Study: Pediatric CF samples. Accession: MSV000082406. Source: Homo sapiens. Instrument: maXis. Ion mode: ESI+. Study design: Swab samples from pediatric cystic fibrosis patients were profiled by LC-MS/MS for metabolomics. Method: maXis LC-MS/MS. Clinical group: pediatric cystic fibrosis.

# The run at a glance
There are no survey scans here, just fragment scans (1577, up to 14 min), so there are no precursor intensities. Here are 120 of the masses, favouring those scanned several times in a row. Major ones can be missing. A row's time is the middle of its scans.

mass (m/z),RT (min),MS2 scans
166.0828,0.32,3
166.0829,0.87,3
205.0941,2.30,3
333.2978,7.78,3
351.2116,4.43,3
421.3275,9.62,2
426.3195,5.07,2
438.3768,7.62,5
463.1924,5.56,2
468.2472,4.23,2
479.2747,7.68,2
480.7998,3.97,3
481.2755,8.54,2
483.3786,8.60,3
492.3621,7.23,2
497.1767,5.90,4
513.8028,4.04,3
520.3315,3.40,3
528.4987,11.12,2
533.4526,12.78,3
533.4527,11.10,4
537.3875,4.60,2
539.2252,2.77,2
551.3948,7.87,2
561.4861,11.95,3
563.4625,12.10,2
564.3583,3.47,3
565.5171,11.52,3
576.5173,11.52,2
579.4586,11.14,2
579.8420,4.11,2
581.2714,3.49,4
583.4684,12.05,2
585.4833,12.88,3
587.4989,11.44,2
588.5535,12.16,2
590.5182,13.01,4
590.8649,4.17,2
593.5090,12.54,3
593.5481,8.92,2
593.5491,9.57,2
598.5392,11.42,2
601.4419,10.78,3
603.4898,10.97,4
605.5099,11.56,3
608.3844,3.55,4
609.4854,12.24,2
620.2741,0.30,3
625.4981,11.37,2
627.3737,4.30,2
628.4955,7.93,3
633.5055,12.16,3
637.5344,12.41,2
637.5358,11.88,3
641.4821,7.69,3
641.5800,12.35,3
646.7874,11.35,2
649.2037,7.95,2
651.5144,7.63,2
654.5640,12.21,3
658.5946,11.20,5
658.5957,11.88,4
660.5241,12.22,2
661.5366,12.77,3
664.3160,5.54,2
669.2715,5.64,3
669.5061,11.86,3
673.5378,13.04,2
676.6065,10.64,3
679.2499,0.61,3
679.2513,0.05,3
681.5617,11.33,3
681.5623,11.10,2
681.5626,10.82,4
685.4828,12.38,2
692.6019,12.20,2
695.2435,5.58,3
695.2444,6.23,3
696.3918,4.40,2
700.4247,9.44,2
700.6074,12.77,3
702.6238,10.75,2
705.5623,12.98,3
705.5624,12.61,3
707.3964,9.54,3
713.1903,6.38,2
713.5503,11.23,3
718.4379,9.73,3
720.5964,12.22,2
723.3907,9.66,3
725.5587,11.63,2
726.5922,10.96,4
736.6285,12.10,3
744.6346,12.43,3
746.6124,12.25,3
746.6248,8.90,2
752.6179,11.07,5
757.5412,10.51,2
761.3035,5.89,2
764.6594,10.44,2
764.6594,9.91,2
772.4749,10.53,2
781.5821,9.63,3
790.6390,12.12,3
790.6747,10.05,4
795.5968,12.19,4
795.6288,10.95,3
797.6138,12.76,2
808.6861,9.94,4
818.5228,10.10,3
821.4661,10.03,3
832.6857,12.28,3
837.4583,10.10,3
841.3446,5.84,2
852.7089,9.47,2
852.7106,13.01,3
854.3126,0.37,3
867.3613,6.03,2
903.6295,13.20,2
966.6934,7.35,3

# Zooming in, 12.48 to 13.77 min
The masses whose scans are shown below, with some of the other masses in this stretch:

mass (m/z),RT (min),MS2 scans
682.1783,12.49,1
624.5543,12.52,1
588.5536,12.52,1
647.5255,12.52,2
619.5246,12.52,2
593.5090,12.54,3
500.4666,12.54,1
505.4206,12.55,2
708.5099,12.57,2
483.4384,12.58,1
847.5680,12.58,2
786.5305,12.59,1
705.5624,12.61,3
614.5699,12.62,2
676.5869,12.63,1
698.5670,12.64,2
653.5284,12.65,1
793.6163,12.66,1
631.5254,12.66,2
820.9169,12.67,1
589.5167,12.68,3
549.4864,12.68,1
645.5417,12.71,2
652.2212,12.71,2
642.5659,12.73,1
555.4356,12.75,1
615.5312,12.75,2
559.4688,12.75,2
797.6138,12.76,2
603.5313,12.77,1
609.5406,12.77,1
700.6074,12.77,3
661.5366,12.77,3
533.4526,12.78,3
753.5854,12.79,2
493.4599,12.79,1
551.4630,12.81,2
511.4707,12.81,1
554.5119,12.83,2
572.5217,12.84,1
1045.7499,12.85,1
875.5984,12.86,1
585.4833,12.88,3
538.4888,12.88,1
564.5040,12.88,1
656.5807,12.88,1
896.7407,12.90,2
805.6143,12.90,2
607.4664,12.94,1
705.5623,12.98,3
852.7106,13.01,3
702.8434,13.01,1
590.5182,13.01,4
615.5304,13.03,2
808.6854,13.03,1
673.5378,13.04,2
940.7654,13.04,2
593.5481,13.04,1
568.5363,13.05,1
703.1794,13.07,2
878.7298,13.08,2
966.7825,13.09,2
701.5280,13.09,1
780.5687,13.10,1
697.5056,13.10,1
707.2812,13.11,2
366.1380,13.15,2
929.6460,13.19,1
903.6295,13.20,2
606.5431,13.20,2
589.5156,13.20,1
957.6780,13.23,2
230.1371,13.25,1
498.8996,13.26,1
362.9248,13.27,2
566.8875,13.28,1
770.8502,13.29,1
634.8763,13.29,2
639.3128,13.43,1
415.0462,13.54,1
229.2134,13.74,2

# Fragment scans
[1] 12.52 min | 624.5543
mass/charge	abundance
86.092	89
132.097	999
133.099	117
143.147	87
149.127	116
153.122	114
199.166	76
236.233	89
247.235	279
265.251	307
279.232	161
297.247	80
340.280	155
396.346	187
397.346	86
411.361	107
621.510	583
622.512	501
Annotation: Ion formula probably C38H74NO5+. Much of the strong signal is not assigned to this ion.

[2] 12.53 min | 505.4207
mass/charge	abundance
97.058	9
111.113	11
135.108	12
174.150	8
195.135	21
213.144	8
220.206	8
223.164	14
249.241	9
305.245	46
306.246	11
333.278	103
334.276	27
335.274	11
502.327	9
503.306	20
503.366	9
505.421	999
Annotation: Ion formula probably C30H58NaO4+.

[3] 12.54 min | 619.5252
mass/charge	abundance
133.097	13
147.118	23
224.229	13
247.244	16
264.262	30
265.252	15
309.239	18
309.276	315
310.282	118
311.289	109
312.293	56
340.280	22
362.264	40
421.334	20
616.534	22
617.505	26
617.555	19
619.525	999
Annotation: Ion formula probably C37H72NaO5+. Another ion of the same compound would help confirm this.

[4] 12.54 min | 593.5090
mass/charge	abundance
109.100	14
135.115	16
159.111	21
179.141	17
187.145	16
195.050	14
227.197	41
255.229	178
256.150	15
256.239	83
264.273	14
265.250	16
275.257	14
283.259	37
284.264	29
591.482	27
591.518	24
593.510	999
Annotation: By mass alone: 109.100 C8H13+.

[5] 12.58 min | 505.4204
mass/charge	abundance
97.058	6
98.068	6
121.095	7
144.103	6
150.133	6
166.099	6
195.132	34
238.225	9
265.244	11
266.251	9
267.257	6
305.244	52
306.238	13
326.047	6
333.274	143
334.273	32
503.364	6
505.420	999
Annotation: C30H58NaO4+; most likely C30H58O4 as [M+Na]+. No structure assigned. Another ion of the same compound would help confirm this.

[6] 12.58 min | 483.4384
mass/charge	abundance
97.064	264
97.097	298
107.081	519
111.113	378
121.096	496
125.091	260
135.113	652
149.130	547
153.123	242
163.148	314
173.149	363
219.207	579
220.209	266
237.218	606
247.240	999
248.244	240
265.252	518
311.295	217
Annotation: Appears at about the same time as scan 5, and the two masses fit one molecule, C30H58O4, as [M+Na]+ there and [M+H]+ here. That would make the ion C30H59O4+.

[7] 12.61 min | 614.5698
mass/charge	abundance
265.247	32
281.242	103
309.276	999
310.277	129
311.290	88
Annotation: Ion formula probably C37H76NO5+. This scan alone may not settle the call. Much of the strong signal is not assigned to this ion.

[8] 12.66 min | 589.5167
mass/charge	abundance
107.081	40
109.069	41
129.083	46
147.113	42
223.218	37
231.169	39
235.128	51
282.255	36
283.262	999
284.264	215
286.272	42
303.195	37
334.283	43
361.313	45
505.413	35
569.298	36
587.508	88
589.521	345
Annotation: Ion formula probably C38H69O4+.

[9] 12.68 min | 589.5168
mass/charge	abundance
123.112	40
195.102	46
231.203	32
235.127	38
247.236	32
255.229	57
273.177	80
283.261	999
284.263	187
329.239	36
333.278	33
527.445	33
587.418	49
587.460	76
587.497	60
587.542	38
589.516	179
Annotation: Ion formula probably C38H69O4+.

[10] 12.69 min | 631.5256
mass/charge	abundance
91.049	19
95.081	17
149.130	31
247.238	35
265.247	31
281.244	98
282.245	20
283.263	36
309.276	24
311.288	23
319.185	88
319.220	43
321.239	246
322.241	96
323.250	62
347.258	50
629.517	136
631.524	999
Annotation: Ion formula probably C38H72NaO5+.

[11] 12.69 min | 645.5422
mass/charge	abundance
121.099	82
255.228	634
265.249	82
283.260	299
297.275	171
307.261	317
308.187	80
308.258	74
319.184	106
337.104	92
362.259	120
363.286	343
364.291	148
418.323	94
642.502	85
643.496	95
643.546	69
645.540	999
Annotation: Ion formula probably C41H73O5+. This scan alone may not settle the call.

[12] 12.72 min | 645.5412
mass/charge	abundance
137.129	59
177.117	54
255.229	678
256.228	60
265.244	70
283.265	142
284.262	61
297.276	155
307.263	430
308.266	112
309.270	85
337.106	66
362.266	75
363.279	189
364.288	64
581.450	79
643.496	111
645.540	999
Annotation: Ion formula probably C41H73O5+. This scan alone may not settle the call.

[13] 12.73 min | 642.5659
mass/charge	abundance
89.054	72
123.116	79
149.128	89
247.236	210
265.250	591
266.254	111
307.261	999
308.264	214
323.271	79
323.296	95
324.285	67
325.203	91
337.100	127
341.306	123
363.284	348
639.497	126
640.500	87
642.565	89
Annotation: Ion formula probably C38H76NO6+.

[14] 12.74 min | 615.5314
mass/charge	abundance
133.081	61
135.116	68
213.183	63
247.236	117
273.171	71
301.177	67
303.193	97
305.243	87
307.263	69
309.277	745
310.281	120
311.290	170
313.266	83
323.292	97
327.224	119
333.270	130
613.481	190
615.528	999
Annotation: Likely 12-[(Z)-icos-11-enoyl]oxyoctadecanoic acid, CCCCCCCCC=CCCCCCCCCCC(=O)OC(CCCCCC)CCCCCCCCCCC(=O)O or a close isomer (C38H72O4, [M+Na]+). This scan alone may not settle the call.

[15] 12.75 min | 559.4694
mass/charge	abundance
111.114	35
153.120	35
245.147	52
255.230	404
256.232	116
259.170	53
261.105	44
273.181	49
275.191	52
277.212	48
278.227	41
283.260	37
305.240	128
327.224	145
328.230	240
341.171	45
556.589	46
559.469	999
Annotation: Ion formula probably C34H64NaO4+. Another ion of the same compound would help confirm this.

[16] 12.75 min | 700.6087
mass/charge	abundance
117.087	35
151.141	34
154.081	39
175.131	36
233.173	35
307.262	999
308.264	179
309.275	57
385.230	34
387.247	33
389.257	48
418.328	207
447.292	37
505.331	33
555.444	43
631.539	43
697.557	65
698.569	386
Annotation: Ion formula probably C41H82NO7+. This scan alone may not settle the call.

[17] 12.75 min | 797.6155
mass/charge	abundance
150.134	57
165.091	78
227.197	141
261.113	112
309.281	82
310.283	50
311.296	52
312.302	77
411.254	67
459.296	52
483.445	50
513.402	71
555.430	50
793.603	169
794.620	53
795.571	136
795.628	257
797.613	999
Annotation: By mass alone: 165.091 C10H13O2+.

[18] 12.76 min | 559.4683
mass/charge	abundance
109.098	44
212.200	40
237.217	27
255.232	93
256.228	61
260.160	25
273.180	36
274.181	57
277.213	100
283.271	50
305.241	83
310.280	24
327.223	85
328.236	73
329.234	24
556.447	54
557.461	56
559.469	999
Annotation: Ion formula probably C34H64NaO4+. Another ion of the same compound would help confirm this.

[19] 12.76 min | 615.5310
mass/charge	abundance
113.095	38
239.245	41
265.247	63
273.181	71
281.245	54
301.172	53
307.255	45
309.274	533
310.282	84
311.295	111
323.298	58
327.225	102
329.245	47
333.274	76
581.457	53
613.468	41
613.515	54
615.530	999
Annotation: Ion formula probably C38H72NaO4+.
Structure candidates for C38H72O4 [M+Na]+, most likely first: ethyl (E)-18-octadecanoyloxyoctadec-9-enoate, CCCCCCCCCCCCCCCCCC(=O)OCCCCCCCCC=CCCCCCCCC(=O)OCC (0.21); 2-[(Z)-octadec-9-enoyl]oxyethyl octadecanoate, CCCCCCCCC=CCCCCCCCC(=O)OCCOC(=O)CCCCCCCCCCCCCCCCC (0.18); none of these (0.61)

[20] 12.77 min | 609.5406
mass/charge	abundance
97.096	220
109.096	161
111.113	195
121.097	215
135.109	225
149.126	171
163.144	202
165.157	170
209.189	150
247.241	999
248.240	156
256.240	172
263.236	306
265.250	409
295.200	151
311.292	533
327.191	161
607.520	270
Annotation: No confident match or formula.

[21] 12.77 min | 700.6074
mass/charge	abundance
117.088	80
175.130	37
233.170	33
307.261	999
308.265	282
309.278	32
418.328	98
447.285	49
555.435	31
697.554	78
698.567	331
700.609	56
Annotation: Ion formula probably C41H82NO7+. This scan alone may not settle the call.

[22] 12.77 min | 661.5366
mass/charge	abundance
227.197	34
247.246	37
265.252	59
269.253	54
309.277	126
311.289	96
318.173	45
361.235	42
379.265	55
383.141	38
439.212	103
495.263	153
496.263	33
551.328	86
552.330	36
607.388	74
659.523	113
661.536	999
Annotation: Ion formula probably C41H73O6+.

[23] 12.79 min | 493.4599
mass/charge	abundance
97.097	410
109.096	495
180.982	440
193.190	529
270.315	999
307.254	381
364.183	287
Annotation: Ion formula probably C32H61O3+. Much of the strong signal is not assigned to this ion.

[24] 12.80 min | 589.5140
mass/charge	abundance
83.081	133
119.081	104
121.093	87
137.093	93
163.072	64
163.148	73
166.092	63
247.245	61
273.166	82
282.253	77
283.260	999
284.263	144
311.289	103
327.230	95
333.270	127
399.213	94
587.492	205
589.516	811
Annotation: Ion formula C36H70NaO4+; adduct and structure open. This scan alone may not settle the call.

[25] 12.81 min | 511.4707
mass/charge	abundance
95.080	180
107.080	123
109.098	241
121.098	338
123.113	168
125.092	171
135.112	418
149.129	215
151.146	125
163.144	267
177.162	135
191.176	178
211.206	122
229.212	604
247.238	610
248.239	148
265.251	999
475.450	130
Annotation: Losses from the precursor: 2 H2O to 475.450. By mass alone: 135.112 C5H15N2O2+.

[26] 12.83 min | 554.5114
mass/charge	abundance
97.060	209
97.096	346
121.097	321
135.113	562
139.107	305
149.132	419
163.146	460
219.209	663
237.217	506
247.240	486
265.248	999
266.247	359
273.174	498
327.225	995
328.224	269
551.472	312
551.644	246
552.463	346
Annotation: Ion formula probably C34H68NO4+. Much of the strong signal is not assigned to this ion.

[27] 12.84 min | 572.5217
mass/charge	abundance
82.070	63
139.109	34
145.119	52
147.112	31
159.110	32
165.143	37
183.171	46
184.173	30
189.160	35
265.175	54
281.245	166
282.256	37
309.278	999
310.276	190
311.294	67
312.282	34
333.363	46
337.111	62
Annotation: Ion formula probably C34H70NO5+.

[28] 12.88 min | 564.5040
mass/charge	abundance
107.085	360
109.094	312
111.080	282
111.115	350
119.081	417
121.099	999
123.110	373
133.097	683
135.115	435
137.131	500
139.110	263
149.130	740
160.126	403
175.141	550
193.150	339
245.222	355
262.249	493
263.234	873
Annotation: By mass alone: 119.081 C4H11N2O2+, 111.080 C7H11O+, 107.085 C8H11+.

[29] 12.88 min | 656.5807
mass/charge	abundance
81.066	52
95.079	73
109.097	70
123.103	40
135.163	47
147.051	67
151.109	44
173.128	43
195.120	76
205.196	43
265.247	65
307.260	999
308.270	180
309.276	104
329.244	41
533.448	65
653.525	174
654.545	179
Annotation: Ion formula probably C39H78NO6+.

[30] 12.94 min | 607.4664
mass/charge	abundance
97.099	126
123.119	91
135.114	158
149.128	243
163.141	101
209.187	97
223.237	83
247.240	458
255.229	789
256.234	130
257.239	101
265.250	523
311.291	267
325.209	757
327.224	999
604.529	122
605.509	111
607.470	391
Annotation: By mass alone: 149.128 C6H17N2O2+.

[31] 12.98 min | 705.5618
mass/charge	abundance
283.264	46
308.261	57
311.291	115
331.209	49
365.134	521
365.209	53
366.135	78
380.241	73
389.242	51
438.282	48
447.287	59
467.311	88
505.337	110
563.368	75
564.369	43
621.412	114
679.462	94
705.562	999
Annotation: Ion formula probably C41H78NaO7+. Another ion of the same compound would help confirm this.

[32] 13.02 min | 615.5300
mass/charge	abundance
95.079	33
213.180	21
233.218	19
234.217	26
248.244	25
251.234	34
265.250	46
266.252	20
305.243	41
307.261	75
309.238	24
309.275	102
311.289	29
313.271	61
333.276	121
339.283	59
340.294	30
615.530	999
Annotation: Ion formula probably C38H72NaO4+.
Structure candidates for C38H72O4 [M+Na]+, most likely first: 2-[(Z)-octadec-9-enoyl]oxyethyl octadecanoate, CCCCCCCCC=CCCCCCCCC(=O)OCCOC(=O)CCCCCCCCCCCCCCCCC (0.14); ethyl (E)-18-octadecanoyloxyoctadec-9-enoate, CCCCCCCCCCCCCCCCCC(=O)OCCCCCCCCC=CCCCCCCCC(=O)OCC (0.13); diheptadecyl (E)-but-2-enedioate, CCCCCCCCCCCCCCCCCOC(=O)C=CC(=O)OCCCCCCCCCCCCCCCCC (0.07); none of these (0.66)

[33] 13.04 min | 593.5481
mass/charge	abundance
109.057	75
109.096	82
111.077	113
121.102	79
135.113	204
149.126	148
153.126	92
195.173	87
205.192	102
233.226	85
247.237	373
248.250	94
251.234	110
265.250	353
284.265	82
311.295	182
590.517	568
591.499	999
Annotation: Ion formula probably C38H73O4+. Much of the strong signal is not assigned to this ion.

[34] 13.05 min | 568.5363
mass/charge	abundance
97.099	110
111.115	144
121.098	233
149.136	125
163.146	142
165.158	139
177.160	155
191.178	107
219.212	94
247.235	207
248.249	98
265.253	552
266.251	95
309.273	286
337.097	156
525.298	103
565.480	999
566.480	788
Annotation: Unknown.

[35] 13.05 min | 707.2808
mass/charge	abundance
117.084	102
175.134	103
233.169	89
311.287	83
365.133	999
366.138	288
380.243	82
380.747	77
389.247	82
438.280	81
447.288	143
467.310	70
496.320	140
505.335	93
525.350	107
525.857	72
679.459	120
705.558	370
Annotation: Ion formula probably C40H44NaO10+.

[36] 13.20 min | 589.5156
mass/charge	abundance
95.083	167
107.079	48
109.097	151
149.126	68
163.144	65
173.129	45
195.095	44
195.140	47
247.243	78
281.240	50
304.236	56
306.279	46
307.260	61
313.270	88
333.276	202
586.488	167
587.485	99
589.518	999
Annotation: Ion formula probably C38H69O4+. Another ion of the same compound would help confirm this.

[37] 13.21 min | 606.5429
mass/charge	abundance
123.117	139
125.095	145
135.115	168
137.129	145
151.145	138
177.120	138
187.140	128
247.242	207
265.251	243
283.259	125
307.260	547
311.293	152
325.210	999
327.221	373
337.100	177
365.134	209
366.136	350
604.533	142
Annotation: Ion formula probably C38H72NO4+. Much of the strong signal is not assigned to this ion.

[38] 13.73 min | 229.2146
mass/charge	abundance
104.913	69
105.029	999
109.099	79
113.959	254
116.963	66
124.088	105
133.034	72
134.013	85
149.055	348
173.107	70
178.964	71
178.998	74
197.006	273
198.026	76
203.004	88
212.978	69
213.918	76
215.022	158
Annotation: Unknown.

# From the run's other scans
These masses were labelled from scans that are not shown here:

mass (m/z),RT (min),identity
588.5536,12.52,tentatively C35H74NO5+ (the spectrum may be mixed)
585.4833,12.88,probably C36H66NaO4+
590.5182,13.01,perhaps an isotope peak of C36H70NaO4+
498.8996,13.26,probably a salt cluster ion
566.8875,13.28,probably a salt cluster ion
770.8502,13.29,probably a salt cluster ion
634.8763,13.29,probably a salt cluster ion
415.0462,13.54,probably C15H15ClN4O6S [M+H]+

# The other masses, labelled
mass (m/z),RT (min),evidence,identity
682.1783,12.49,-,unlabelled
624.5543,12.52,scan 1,tentatively C38H74NO5+ (the spectrum may be mixed)
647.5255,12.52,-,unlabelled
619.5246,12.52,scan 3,tentatively C37H72NaO5+
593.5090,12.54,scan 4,unlabelled
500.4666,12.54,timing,probably [M+NH4]+ of the molecule that gives 483.4384 (C30H58O4)
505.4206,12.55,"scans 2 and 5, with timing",probably [M+Na]+ of the molecule that gives 483.4384 (C30H58O4)
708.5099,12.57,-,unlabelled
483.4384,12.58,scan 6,probably C30H58O4 [M+H]+ (the spectrum may be mixed)
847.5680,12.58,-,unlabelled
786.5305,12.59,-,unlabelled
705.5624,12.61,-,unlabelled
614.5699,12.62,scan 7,tentatively C37H76NO5+ (the spectrum may be mixed)
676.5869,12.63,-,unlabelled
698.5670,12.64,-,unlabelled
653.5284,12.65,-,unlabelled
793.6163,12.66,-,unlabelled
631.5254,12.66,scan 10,tentatively C38H72NaO5+
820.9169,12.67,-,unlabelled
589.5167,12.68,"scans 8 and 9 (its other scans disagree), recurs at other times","tentatively C38H69O4+ (perhaps background, or a peak's tail)"
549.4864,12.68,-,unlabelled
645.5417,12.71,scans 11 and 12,tentatively C41H73O5+
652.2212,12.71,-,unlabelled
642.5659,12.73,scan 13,tentatively C38H76NO6+
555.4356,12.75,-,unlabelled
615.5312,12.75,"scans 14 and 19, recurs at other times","likely 12-[(Z)-icos-11-enoyl]oxyoctadecanoic acid or an isomer, C38H72O4 [M+Na]+ (perhaps background, or a peak's tail)"
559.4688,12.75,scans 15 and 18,tentatively C34H64NaO4+
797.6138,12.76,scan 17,unlabelled
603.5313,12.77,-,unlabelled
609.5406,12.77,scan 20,unlabelled
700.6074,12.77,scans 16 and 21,tentatively C41H82NO7+
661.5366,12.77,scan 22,tentatively C41H73O6+
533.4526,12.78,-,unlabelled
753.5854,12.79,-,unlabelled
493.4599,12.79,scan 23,tentatively C32H61O3+ (the spectrum may be mixed)
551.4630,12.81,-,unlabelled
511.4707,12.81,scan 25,unlabelled
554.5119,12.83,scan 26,tentatively C34H68NO4+ (the spectrum may be mixed)
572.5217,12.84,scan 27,tentatively C34H70NO5+
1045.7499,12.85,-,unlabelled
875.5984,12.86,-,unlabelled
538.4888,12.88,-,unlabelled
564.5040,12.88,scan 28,unlabelled
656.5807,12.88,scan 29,tentatively C39H78NO6+
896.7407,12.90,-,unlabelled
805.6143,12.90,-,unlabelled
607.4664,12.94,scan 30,unlabelled
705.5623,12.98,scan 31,tentatively C41H78NaO7+
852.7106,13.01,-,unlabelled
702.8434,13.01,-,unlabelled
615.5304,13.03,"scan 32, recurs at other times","tentatively C38H72NaO4+ (perhaps background, or a peak's tail)"
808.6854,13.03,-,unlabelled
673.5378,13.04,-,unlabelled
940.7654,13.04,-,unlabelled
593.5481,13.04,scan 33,tentatively C38H73O4+ (the spectrum may be mixed)
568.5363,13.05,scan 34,unlabelled
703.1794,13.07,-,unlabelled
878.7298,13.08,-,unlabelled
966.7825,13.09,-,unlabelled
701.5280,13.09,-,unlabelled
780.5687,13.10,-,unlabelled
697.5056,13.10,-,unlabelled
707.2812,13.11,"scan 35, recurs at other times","tentatively C40H44NaO10+ (perhaps background, or a peak's tail)"
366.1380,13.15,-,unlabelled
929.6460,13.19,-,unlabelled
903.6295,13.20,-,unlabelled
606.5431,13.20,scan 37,tentatively C38H72NO4+ (the spectrum may be mixed)
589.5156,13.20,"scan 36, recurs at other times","tentatively C38H69O4+ (perhaps background, or a peak's tail)"
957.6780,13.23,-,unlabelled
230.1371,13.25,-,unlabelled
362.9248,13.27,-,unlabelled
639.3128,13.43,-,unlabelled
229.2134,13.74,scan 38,unlabelled

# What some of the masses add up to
- At 12.58 min, 3 masses probably come from one molecule, C30H58O4: 483.4384 [M+H]+, 505.4206 [M+Na]+ and 500.4666 [M+NH4]+.